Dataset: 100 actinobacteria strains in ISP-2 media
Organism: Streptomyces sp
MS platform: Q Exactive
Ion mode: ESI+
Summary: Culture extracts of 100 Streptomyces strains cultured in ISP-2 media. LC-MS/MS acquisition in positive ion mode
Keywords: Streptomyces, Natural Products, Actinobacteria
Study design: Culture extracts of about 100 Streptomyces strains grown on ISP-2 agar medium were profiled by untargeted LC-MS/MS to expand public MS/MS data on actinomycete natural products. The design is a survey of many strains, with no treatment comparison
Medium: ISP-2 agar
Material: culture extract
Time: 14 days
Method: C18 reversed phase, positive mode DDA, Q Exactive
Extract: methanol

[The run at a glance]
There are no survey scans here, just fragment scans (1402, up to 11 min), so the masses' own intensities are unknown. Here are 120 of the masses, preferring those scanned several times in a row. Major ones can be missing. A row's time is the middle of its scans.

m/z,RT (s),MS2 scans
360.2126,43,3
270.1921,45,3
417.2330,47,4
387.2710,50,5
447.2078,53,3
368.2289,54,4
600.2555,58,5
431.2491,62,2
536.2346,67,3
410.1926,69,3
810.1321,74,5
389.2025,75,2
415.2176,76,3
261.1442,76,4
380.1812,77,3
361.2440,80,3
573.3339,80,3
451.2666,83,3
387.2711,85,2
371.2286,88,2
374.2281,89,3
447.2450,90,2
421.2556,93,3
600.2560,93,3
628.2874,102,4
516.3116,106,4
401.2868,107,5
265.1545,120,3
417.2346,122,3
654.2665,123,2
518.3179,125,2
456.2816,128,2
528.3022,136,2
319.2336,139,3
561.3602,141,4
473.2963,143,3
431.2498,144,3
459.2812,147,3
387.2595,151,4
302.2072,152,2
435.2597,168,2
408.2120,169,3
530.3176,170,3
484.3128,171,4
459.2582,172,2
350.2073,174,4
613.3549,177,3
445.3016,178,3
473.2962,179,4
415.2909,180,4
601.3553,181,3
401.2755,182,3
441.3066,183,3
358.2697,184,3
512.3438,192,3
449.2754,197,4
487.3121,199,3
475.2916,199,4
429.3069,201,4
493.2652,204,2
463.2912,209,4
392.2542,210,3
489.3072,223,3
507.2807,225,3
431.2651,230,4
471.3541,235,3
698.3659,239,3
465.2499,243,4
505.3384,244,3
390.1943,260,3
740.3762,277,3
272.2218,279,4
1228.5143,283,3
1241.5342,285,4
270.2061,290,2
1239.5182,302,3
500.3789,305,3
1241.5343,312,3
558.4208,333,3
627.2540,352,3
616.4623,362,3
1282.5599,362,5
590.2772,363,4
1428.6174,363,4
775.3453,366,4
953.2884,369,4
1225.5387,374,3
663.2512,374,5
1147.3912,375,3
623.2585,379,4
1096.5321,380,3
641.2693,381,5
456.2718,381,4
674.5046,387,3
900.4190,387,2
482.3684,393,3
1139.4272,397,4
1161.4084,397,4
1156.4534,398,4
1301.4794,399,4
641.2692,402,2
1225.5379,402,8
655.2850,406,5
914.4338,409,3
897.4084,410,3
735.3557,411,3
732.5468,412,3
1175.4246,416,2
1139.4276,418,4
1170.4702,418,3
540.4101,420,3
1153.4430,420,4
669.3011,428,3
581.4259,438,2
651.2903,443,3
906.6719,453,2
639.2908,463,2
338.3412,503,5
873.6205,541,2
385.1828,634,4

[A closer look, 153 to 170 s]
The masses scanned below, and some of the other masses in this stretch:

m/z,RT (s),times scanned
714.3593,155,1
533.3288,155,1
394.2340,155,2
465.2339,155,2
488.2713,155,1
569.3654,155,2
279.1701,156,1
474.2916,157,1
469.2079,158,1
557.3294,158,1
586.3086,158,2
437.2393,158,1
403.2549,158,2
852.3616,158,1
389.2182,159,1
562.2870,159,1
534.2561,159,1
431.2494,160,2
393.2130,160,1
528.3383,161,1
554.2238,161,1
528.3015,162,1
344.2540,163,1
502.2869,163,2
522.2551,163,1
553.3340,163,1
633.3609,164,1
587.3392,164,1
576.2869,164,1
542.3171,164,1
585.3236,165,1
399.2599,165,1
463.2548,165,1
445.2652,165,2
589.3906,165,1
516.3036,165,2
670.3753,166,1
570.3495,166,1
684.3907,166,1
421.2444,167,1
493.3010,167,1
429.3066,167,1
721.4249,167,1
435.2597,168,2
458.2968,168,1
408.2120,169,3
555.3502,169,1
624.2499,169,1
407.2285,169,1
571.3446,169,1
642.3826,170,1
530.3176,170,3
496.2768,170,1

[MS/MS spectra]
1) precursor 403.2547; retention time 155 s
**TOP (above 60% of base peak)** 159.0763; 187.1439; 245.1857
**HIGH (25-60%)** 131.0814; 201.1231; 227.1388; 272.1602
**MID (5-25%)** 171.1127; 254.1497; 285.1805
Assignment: Ion formula probably C18H35N4O6+. (p = 0.86).
Peaks: 131.0814: C5H11N2O2+; 159.0763: C6H11N2O3+; 171.1127: C8H15N2O2+; 187.1439: C9H19N2O2+; 201.1231: C9H17N2O3+; 227.1388: C11H19N2O3+; 245.1857: C12H25N2O3+; 254.1497: C12H20N3O3+; 272.1602: C12H22N3O4+; 285.1805: C14H25N2O4+
Candidates for C18H34N4O6 [M+H]+, with the chance of each: CC(C)CC(N)C(=O)NCC(=O)NC(C(=O)NC(CC(C)C)C(=O)O)C(C)O: 10%; not listed: 90%

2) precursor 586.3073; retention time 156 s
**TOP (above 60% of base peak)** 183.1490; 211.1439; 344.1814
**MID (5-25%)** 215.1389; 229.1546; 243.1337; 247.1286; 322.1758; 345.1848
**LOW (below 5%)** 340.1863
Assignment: C26H44N5O10+; most likely C26H43N5O10 as [M+H]+. No structure assigned. (p = 1.00).
Peaks: 183.1490: C10H19N2O+; 211.1439: C11H19N2O2+; 215.1389: C10H19N2O3+; 229.1546: C11H21N2O3+; 243.1337: C11H19N2O4+; 247.1286: C10H19N2O5+; 322.1758: C16H24N3O4+; 340.1863: C16H26N3O5+; 344.1814: C15H26N3O6+

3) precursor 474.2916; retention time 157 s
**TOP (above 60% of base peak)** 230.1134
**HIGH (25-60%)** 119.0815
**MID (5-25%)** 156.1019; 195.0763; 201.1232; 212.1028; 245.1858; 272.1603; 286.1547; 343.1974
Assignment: Ion formula probably C21H40N5O7+. (p = 0.81).
Peaks: 119.0815: C4H11N2O2+; 156.1019: C8H14NO2+; 195.0763: C9H11N2O3+; 201.1232: C9H17N2O3+; 212.1028: C9H14N3O3+; 230.1134: C9H16N3O4+; 245.1858: C12H25N2O3+; 272.1603: C12H22N3O4+; 343.1974: C15H27N4O5+

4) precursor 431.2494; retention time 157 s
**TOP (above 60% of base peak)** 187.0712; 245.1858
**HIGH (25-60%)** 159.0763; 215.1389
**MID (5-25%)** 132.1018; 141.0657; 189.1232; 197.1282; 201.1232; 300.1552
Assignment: C19H35N4O7+; most likely C19H34N4O7 as [M+H]+. No structure assigned. (p = 0.95).
Peaks: 132.1018: C6H14NO2+; 141.0657: C6H9N2O2+; 159.0763: C6H11N2O3+; 187.0712: C7H11N2O4+; 189.1232: C8H17N2O3+; 197.1282: C10H17N2O2+; 201.1232: C9H17N2O3+; 215.1389: C10H19N2O3+; 245.1858: C12H25N2O3+; 300.1552: C13H22N3O5+

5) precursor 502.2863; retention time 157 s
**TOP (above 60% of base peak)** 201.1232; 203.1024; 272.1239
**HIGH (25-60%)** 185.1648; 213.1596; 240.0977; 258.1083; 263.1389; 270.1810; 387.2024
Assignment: Ion formula probably C22H40N5O8+. (p = 0.67).
Peaks: 185.1648: C10H21N2O+; 201.1232: C9H17N2O3+; 203.1024: C8H15N2O4+; 213.1596: C11H21N2O2+; 240.0977: C10H14N3O4+; 258.1083: C10H16N3O5+; 263.1389: C14H19N2O3+; 270.1810: C13H24N3O3+; 272.1239: C11H18N3O5+

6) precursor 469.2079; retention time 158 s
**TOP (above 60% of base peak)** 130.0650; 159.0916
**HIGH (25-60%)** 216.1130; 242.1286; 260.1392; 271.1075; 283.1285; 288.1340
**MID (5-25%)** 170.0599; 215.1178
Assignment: Likely CC(O)C(NC(=O)C(N)Cc1c[nH]c2ccccc12)C(=O)NC(Cc1ccc(O)cc1)C(=O)O or a close isomer (C24H28N4O6, [M+H]+). (p = 0.73). Class: Polypeptides.
Peaks: 130.0650: C9H8N+; 159.0916: C10H11N2+; 170.0599: C11H8NO+; 215.1178: C13H15N2O+; 216.1130: C12H14N3O+; 242.1286: C14H16N3O+; 260.1392: C14H18N3O2+; 271.1075: C15H15N2O3+; 283.1285: C13H19N2O5+; 288.1340: C15H18N3O3+

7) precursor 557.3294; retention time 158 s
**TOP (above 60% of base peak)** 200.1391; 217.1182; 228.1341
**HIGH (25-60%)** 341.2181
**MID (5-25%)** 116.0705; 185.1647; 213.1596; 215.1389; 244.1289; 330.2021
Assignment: C25H45N6O8+; most likely C25H44N6O8 as [M+H]+. No structure assigned. (p = 0.99). Class: Polypeptides.
Peaks: 116.0705: C5H10NO2+; 185.1647: C10H21N2O+; 200.1391: C9H18N3O2+; 213.1596: C11H21N2O2+; 215.1389: C10H19N2O3+; 217.1182: C9H17N2O4+; 228.1341: C10H18N3O3+; 244.1289: C10H18N3O4+; 330.2021: C15H28N3O5+

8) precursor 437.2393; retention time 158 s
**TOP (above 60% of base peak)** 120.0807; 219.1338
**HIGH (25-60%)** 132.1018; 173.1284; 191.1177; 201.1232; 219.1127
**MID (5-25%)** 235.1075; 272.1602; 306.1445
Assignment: C21H33N4O6+; most likely C21H32N4O6 as [M+H]+. No structure assigned. (p = 0.96).
Peaks: 120.0807: C8H10N+; 132.1018: C6H14NO2+; 173.1284: C8H17N2O2+; 191.1177: C11H15N2O+; 201.1232: C9H17N2O3+; 219.1127: C12H15N2O2+; 219.1338: C9H19N2O4+; 235.1075: C12H15N2O3+; 272.1602: C12H22N3O4+; 306.1445: C15H20N3O4+

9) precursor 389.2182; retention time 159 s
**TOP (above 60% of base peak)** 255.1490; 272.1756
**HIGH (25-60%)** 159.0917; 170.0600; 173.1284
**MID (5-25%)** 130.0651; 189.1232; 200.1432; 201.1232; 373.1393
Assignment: Tentatively CC(C)CC(NC(=O)C(N)Cc1c[nH]c2ccccc12)C(=O)NC(C)C(=O)O or a related isomer (C20H28N4O4, [M+H]+). (p = 0.52).
Peaks: 130.0651: C9H8N+; 159.0917: C10H11N2+; 170.0600: C11H8NO+; 173.1284: C8H17N2O2+; 189.1232: C8H17N2O3+; 200.1432: C14H18N+; 201.1232: C9H17N2O3+; 255.1490: C16H19N2O+; 272.1756: C16H22N3O+
Candidates for C20H28N4O4 [M+H]+, with the chance of each: CC(C)CC(NC(=O)C(N)Cc1c[nH]c2ccccc12)C(=O)NC(C)C(=O)O: 32%; CCC(C)C(NC(=O)C(N)Cc1c[nH]c2ccccc12)C(=O)NC(C)C(=O)O: 5%; not listed: 63%

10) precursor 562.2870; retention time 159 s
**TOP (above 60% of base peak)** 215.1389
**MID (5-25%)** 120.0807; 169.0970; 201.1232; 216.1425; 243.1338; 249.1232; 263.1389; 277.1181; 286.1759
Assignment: C24H44N5O8S+; most likely C24H43N5O8S as [M+H]+. No structure assigned. A better scan would help confirm this. (p = 0.75).
Peaks: 120.0807: C8H10N+; 169.0970: C8H13N2O2+; 201.1232: C9H17N2O3+; 215.1389: C10H19N2O3+; 243.1338: C11H19N2O4+; 249.1232: C13H17N2O3+; 263.1389: C14H19N2O3+; 277.1181: C14H17N2O4+; 286.1759: C13H24N3O4+

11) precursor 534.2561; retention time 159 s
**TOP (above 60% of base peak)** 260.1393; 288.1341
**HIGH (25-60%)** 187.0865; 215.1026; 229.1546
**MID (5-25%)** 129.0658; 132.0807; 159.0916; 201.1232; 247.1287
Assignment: C25H36N5O8+; most likely C25H35N5O8 as [M+H]+. No structure assigned. (p = 0.99).
Peaks: 129.0658: C5H9N2O2+; 132.0807: C9H10N+; 159.0916: C10H11N2+; 187.0865: C11H11N2O+; 201.1232: C9H17N2O3+; 215.1026: C9H15N2O4+; 229.1546: C11H21N2O3+; 247.1287: C10H19N2O5+; 260.1393: C14H18N3O2+; 288.1341: C15H18N3O3+

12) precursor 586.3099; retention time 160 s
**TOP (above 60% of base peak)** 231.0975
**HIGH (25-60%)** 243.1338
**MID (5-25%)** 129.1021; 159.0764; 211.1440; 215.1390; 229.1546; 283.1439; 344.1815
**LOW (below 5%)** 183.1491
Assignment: C26H44N5O10+; most likely C26H43N5O10 as [M+H]+. No structure assigned. (p = 0.72).
Peaks: 129.1021: C6H13N2O+; 159.0764: C6H11N2O3+; 183.1491: C10H19N2O+; 211.1440: C11H19N2O2+; 215.1390: C10H19N2O3+; 229.1546: C11H21N2O3+; 231.0975: C9H15N2O5+; 243.1338: C11H19N2O4+; 283.1439: C17H19N2O2+; 344.1815: C15H26N3O6+
Candidates for C26H43N5O10 [M+H]+, with the chance of each: CCC(C)C(NC(=O)C(N)CCC(=O)O)C(=O)NC(CC(C)C)C(=O)N1CCCC1C(=O)NC(CC(=O)O)C(=O)O (in silico): 5%; CCC(C)C(NC(=O)C(N)CCC(=O)O)C(=O)NC(C(=O)N1CCCC1C(=O)NC(CC(=O)O)C(=O)O)C(C)CC (in silico): 4%; CC(C)CC(N)C(=O)NC(CCC(=O)O)C(=O)NC(CC(C)C)C(=O)N1CCCC1C(=O)NC(CC(=O)O)C(=O)O (in silico): 3%; not listed: 88%

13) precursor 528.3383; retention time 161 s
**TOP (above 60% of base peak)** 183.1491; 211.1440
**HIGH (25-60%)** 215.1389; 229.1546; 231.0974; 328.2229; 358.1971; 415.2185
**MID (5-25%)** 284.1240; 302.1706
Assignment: Ion formula probably C25H46N5O7+. (p = 0.59).
Peaks: 183.1491: C10H19N2O+; 211.1440: C11H19N2O2+; 215.1389: C10H19N2O3+; 229.1546: C11H21N2O3+; 231.0974: C9H15N2O5+; 284.1240: C12H18N3O5+; 302.1706: C13H24N3O5+; 328.2229: C16H30N3O4+; 358.1971: C16H28N3O6+; 415.2185: C18H31N4O7+

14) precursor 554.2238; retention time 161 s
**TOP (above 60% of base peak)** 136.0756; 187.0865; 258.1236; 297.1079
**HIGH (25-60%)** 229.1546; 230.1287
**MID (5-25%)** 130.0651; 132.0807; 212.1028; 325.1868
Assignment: C27H32N5O8+; most likely C27H31N5O8 as [M+H]+. No structure assigned. (p = 0.98).
Peaks: 130.0651: C9H8N+; 132.0807: C9H10N+; 136.0756: C8H10NO+; 187.0865: C11H11N2O+; 212.1028: C9H14N3O3+; 229.1546: C11H21N2O3+; 230.1287: C13H16N3O+; 258.1236: C14H16N3O2+; 297.1079: C13H17N2O6+
Candidates for C27H31N5O8 [M+H]+, with the chance of each: CC(N)C(=O)NC(Cc1c[nH]c2ccccc12)C(=O)NC(Cc1ccc(O)cc1)C(=O)NC(CC(=O)O)C(=O)O (in silico): 22%; not listed: 78%

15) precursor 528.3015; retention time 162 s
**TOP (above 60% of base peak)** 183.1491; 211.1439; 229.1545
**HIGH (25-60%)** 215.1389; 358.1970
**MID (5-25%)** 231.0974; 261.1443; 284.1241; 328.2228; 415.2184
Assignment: C24H42N5O8+; most likely C24H41N5O8 as [M+H]+. No structure assigned. (p = 0.91).
Peaks: 183.1491: C10H19N2O+; 211.1439: C11H19N2O2+; 215.1389: C10H19N2O3+; 229.1545: C11H21N2O3+; 231.0974: C9H15N2O5+; 261.1443: C11H21N2O5+; 284.1241: C12H18N3O5+; 328.2228: C16H30N3O4+; 358.1970: C16H28N3O6+; 415.2184: C18H31N4O7+

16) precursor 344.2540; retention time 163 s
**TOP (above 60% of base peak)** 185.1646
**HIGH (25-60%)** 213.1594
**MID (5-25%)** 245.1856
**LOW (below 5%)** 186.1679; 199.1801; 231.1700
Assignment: Tentatively Ile-Val-Leu, CCC(C)C(N)C(=O)NC(C(=O)NC(CC(C)C)C(=O)O)C(C)C or a related isomer (C17H33N3O4, [M+H]+). (p = 0.51).
Peaks: 185.1646: C10H21N2O+; 199.1801: C11H23N2O+; 213.1594: C11H21N2O2+; 231.1700: C11H23N2O3+; 245.1856: C12H25N2O3+ (loss of C5H9NO)

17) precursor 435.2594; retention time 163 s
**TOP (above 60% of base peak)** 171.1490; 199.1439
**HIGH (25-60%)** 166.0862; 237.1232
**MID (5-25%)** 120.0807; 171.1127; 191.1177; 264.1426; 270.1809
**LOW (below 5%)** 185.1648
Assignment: C22H35N4O5+; most likely C22H34N4O5 as [M+H]+. No structure assigned. (p = 0.99).
Peaks: 120.0807: C8H10N+; 166.0862: C9H12NO2+; 171.1127: C8H15N2O2+; 171.1490: C9H19N2O+; 185.1648: C10H21N2O+; 191.1177: C11H15N2O+; 199.1439: C10H19N2O2+; 237.1232: C12H17N2O3+; 270.1809: C13H24N3O3+
Candidates for C22H34N4O5 [M+H]+, with the chance of each: CC(NC(=O)C(NC(=O)C(N)C(C)C)C(C)C)C(=O)NC(Cc1ccccc1)C(=O)O (in silico): 10%; not listed: 90%

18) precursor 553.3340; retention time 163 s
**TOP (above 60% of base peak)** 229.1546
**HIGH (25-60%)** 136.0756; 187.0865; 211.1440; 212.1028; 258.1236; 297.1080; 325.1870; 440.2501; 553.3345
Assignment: C26H45N6O7+; most likely C26H44N6O7 as [M+H]+. No structure assigned. (p = 0.92).
Peaks: 136.0756: C8H10NO+; 187.0865: C11H11N2O+; 211.1440: C11H19N2O2+; 212.1028: C9H14N3O3+; 229.1546: C11H21N2O3+; 258.1236: C14H16N3O2+; 325.1870: C15H25N4O4+; 440.2501: C20H34N5O6+; 553.3345: precursor

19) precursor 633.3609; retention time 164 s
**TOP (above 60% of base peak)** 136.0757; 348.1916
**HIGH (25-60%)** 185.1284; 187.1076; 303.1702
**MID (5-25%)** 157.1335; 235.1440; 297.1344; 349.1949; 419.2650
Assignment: C31H49N6O8+; most likely C31H48N6O8 as [M+H]+. No structure assigned. (p = 0.97). Class: Polypeptides.
Peaks: 136.0757: C8H10NO+; 157.1335: C8H17N2O+; 185.1284: C9H17N2O2+; 187.1076: C8H15N2O3+; 235.1440: C13H19N2O2+; 303.1702: C17H23N2O3+; 348.1916: C18H26N3O4+

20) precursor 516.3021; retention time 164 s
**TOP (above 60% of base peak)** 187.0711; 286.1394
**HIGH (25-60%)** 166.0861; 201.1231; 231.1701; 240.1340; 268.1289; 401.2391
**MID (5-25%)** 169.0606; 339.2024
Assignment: C23H42N5O8+; most likely C23H41N5O8 as [M+H]+. No structure assigned. (p = 0.99).
Peaks: 166.0861: C9H12NO2+; 169.0606: C7H9N2O3+; 187.0711: C7H11N2O4+; 201.1231: C9H17N2O3+; 231.1701: C11H23N2O3+; 240.1340: C11H18N3O3+; 268.1289: C12H18N3O4+; 286.1394: C12H20N3O5+; 401.2391: C18H33N4O6+

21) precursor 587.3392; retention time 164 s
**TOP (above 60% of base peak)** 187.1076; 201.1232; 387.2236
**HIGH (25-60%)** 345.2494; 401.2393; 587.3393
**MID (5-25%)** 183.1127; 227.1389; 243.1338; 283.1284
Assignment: Level 3: C26H46N6O9 | [M+H]+ | desmethylenylnocardamine or isomer | O=C1CCC(=O)N(O)CCCCCNC(=O)CCC(=O)N(O)CCCCNC(=O)CCC(=O)N(O)CCCCCN1.
Peaks: 183.1127: C9H15N2O2+; 187.1076: C8H15N2O3+; 201.1232: C9H17N2O3+; 283.1284: C13H19N2O5+; 387.2236: C17H31N4O6+; 401.2393: C18H33N4O6+; 587.3393: precursor

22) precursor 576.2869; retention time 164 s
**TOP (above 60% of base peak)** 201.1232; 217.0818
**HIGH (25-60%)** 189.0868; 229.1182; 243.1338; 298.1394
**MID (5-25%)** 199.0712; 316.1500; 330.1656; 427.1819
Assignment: C24H42N5O11+; most likely C24H41N5O11 as [M+H]+. No structure assigned. (p = 1.00).
Peaks: 189.0868: C7H13N2O4+; 199.0712: C8H11N2O4+; 201.1232: C9H17N2O3+; 217.0818: C8H13N2O5+; 229.1182: C10H17N2O4+; 243.1338: C11H19N2O4+; 298.1394: C13H20N3O5+; 316.1500: C13H22N3O6+; 330.1656: C14H24N3O6+; 427.1819: C18H27N4O8+

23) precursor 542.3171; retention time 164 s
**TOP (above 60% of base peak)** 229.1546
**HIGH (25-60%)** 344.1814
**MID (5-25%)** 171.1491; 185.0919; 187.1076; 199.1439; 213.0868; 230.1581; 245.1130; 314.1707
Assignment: C25H44N5O8+; most likely C25H43N5O8 as [M+H]+. No structure assigned. (p = 0.99).
Peaks: 171.1491: C9H19N2O+; 185.0919: C8H13N2O3+; 187.1076: C8H15N2O3+; 199.1439: C10H19N2O2+; 213.0868: C9H13N2O4+; 229.1546: C11H21N2O3+; 245.1130: C10H17N2O5+; 314.1707: C14H24N3O5+; 344.1814: C15H26N3O6+

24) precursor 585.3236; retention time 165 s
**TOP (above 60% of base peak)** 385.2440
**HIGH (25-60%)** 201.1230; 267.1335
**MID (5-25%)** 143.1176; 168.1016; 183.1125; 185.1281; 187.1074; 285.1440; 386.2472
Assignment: C26H45N6O9+; most likely C26H44N6O9 as [M+H]+. No structure assigned. A better scan would help confirm this. (p = 0.75).
Peaks: 143.1176: C7H15N2O+; 168.1016: C9H14NO2+; 183.1125: C9H15N2O2+; 185.1281: C9H17N2O2+; 187.1074: C8H15N2O3+; 201.1230: C9H17N2O3+; 267.1335: C13H19N2O4+; 285.1440: C13H21N2O5+
Candidates for C26H44N6O9 [M+H]+, with the chance of each: O=C1CCC(=O)N(O)C=CCCCNC(=O)CCC(=O)N(O)CCCCCNC(=O)CCC(=O)N(O)CCCCN1 (in silico): 10%; not listed: 90%

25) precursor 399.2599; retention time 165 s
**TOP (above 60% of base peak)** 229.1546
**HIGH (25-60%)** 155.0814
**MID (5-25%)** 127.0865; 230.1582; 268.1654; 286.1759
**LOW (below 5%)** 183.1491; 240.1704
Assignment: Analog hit: diprotin A | CCC(C)C(N)C(=O)N1CCCC1C(=O)NC(C(=O)O)C(C)CC | [M+H]+ | delta +57.0215 | +C2H3NO. Formula C19H34N4O5, [M+H]+. The formula is firmer than the structure.
Peaks: 127.0865: C6H11N2O+; 155.0814: C7H11N2O2+; 183.1491: C10H19N2O+; 229.1546: C11H21N2O3+; 240.1704: C12H22N3O2+; 268.1654: C13H22N3O3+; 286.1759: C13H24N3O4+

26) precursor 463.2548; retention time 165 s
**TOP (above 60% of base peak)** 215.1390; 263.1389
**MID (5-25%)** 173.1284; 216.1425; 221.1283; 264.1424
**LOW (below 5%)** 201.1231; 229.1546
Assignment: Ion formula probably C21H36N4NaO6+. Another ion of the same compound would help confirm this. (p = 0.55).
Peaks: 173.1284: C8H17N2O2+; 201.1231: C9H17N2O3+; 215.1390: C10H19N2O3+; 221.1283: C12H17N2O2+; 229.1546: C11H21N2O3+; 263.1389: C14H19N2O3+

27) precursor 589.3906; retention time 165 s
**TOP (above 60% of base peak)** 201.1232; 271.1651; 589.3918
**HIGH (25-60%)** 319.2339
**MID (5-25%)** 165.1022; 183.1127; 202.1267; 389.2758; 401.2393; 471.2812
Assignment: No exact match. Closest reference: deferoxamine, CC(=O)N(O)CCCCCNC(=O)CCC(=O)N(O)CCCCCNC(=O)CCC(=O)N(O)CCCCCN ([M+H]+ 561.3606), shifted by +28.0313 (+C2H4). So [M+H]+ of C27H52N6O8. The link is tentative.
Peaks: 165.1022: C9H13N2O+; 183.1127: C9H15N2O2+; 201.1232: C9H17N2O3+; 319.2339: C14H31N4O4+; 389.2758: C18H37N4O5+; 401.2393: C18H33N4O6+; 589.3918: precursor

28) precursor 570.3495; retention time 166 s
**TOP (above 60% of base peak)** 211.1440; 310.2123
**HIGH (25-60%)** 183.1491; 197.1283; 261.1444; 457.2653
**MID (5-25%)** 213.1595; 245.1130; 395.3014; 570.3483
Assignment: C27H48N5O8+; most likely C27H47N5O8 as [M+H]+. No structure assigned. (p = 0.99).
Peaks: 183.1491: C10H19N2O+; 197.1283: C10H17N2O2+; 211.1440: C11H19N2O2+; 213.1595: C11H21N2O2+; 245.1130: C10H17N2O5+; 261.1444: C11H21N2O5+; 310.2123: C16H28N3O3+; 457.2653: C21H37N4O7+; 570.3483: precursor

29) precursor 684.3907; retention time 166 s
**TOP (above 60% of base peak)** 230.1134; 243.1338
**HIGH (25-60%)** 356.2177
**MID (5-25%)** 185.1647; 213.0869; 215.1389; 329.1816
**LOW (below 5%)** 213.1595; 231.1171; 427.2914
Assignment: C31H54N7O10+; most likely C31H53N7O10 as [M+H]+. No structure assigned. (p = 0.93).
Peaks: 185.1647: C10H21N2O+; 213.0869: C9H13N2O4+; 213.1595: C11H21N2O2+; 215.1389: C10H19N2O3+; 230.1134: C9H16N3O4+; 243.1338: C11H19N2O4+

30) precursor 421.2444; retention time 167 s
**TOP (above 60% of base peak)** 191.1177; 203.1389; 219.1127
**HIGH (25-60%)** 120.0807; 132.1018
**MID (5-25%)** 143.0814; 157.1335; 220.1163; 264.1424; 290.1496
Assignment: C21H33N4O5+; most likely C21H32N4O5 as [M+H]+. No structure assigned. (p = 1.00).
Peaks: 120.0807: C8H10N+; 132.1018: C6H14NO2+; 143.0814: C6H11N2O2+; 157.1335: C8H17N2O+; 191.1177: C11H15N2O+; 203.1389: C9H19N2O3+; 219.1127: C12H15N2O2+; 290.1496: C15H20N3O3+

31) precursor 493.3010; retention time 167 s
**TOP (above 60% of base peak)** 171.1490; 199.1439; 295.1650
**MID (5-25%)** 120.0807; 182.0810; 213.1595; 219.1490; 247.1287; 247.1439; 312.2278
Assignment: C25H41N4O6+; most likely C25H40N4O6 as [M+H]+. No structure assigned. (p = 0.99). Class: Polypeptides.
Peaks: 120.0807: C8H10N+; 171.1490: C9H19N2O+; 182.0810: C9H12NO3+; 199.1439: C10H19N2O2+; 213.1595: C11H21N2O2+; 219.1490: C13H19N2O+; 247.1287: C10H19N2O5+; 247.1439: C14H19N2O2+; 295.1650: C15H23N2O4+; 312.2278: C16H30N3O3+

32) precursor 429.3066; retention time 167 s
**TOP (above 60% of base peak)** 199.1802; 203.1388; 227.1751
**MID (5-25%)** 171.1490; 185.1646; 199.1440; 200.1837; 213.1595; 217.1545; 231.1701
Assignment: C21H41N4O5+; most likely C21H40N4O5 as [M+H]+. No structure assigned. (p = 0.97).
Peaks: 171.1490: C9H19N2O+; 185.1646: C10H21N2O+; 199.1440: C10H19N2O2+; 199.1802: C11H23N2O+; 203.1388: C9H19N2O3+; 213.1595: C11H21N2O2+; 217.1545: C10H21N2O3+; 227.1751: C12H23N2O2+; 231.1701: C11H23N2O3+

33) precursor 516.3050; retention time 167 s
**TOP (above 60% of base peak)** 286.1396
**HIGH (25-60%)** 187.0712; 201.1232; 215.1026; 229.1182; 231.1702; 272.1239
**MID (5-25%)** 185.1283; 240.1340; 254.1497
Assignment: C23H42N5O8+; most likely C23H41N5O8 as [M+H]+. No structure assigned. A better scan would help confirm this. (p = 0.89).
Peaks: 185.1283: C9H17N2O2+; 187.0712: C7H11N2O4+; 201.1232: C9H17N2O3+; 215.1026: C9H15N2O4+; 229.1182: C10H17N2O4+; 231.1702: C11H23N2O3+; 240.1340: C11H18N3O3+; 254.1497: C12H20N3O3+; 272.1239: C11H18N3O5+; 286.1396: C12H20N3O5+

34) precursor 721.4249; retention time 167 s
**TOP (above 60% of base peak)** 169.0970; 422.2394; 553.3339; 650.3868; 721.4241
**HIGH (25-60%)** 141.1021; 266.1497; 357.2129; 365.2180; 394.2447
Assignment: No formula scored well. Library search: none.

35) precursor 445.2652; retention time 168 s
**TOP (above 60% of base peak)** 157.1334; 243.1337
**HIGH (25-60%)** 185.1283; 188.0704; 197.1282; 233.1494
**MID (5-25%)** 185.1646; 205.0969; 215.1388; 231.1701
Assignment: C20H37N4O7+; most likely C20H36N4O7 as [M+H]+. No structure assigned. (p = 0.86).
Peaks: 157.1334: C8H17N2O+; 185.1283: C9H17N2O2+; 185.1646: C10H21N2O+; 188.0704: C11H10NO2+; 197.1282: C10H17N2O2+; 205.0969: C11H13N2O2+; 215.1388: C10H19N2O3+; 231.1701: C11H23N2O3+; 233.1494: C10H21N2O4+; 243.1337: C11H19N2O4+

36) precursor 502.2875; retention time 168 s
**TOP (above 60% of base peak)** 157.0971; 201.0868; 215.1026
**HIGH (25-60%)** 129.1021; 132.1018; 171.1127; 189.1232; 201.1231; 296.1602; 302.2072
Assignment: Ion formula probably C22H40N5O8+. (p = 0.57).
Peaks: 129.1021: C6H13N2O+; 132.1018: C6H14NO2+; 157.0971: C7H13N2O2+; 171.1127: C8H15N2O2+; 189.1232: C8H17N2O3+; 201.0868: C8H13N2O4+; 201.1231: C9H17N2O3+; 215.1026: C9H15N2O4+; 296.1602: C14H22N3O4+; 302.2072: C14H28N3O4+

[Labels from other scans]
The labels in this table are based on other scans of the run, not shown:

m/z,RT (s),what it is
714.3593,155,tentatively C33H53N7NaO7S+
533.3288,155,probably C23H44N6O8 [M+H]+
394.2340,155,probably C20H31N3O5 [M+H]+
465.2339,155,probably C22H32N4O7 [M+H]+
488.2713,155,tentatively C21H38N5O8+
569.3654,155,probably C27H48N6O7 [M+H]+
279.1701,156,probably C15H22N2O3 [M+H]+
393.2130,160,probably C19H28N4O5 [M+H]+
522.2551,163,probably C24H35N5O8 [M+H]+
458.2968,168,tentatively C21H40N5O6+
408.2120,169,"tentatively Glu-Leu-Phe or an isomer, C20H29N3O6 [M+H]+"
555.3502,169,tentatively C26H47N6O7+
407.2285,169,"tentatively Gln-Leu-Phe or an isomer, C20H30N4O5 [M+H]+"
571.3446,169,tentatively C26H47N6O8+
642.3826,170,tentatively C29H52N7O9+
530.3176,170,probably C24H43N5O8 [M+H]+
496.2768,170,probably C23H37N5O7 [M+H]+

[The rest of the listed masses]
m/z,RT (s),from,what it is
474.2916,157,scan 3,tentatively C21H40N5O7+
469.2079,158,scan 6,"likely CC(O)C(NC(=O)C(N)Cc1c[nH]c2ccccc12)C(=O)NC(Cc1ccc(O)cc1)C(=O)O or an isomer, C24H28N4O6 [M+H]+"
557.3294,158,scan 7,probably C25H44N6O8 [M+H]+
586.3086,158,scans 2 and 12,probably C26H43N5O10 [M+H]+
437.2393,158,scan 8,probably C21H32N4O6 [M+H]+
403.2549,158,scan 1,tentatively C18H35N4O6+
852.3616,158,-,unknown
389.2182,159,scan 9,"tentatively CC(C)CC(NC(=O)C(N)Cc1c[nH]c2ccccc12)C(=O)NC(C)C(=O)O or an isomer, C20H28N4O4 [M+H]+"
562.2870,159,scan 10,probably C24H43N5O8S [M+H]+
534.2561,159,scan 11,probably C25H35N5O8 [M+H]+
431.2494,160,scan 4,probably C19H34N4O7 [M+H]+
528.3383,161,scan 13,tentatively C25H46N5O7+
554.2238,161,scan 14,probably C27H31N5O8 [M+H]+
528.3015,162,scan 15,probably C24H41N5O8 [M+H]+
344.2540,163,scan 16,"tentatively Ile-Val-Leu or an isomer, C17H33N3O4 [M+H]+"
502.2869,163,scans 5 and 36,tentatively C22H40N5O8+
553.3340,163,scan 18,probably C26H44N6O7 [M+H]+
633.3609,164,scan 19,probably C31H48N6O8 [M+H]+
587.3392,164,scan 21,"tentatively desmethylenylnocardamine or an isomer, C26H46N6O9 [M+H]+"
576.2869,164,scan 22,probably C24H41N5O11 [M+H]+
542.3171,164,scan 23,probably C25H43N5O8 [M+H]+
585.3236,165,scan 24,probably C26H44N6O9 [M+H]+
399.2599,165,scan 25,probably C19H34N4O5 [M+H]+
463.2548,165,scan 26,tentatively C21H36N4NaO6+
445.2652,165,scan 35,probably C20H36N4O7 [M+H]+
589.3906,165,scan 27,probably C27H52N6O8 [M+H]+
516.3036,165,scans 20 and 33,probably C23H41N5O8 [M+H]+
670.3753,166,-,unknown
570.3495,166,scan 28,probably C27H47N5O8 [M+H]+
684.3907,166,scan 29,probably C31H53N7O10 [M+H]+
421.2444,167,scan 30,probably C21H32N4O5 [M+H]+
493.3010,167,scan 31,probably C25H40N4O6 [M+H]+
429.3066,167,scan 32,probably C21H40N4O5 [M+H]+
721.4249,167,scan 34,unknown
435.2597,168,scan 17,probably C22H34N4O5 [M+H]+
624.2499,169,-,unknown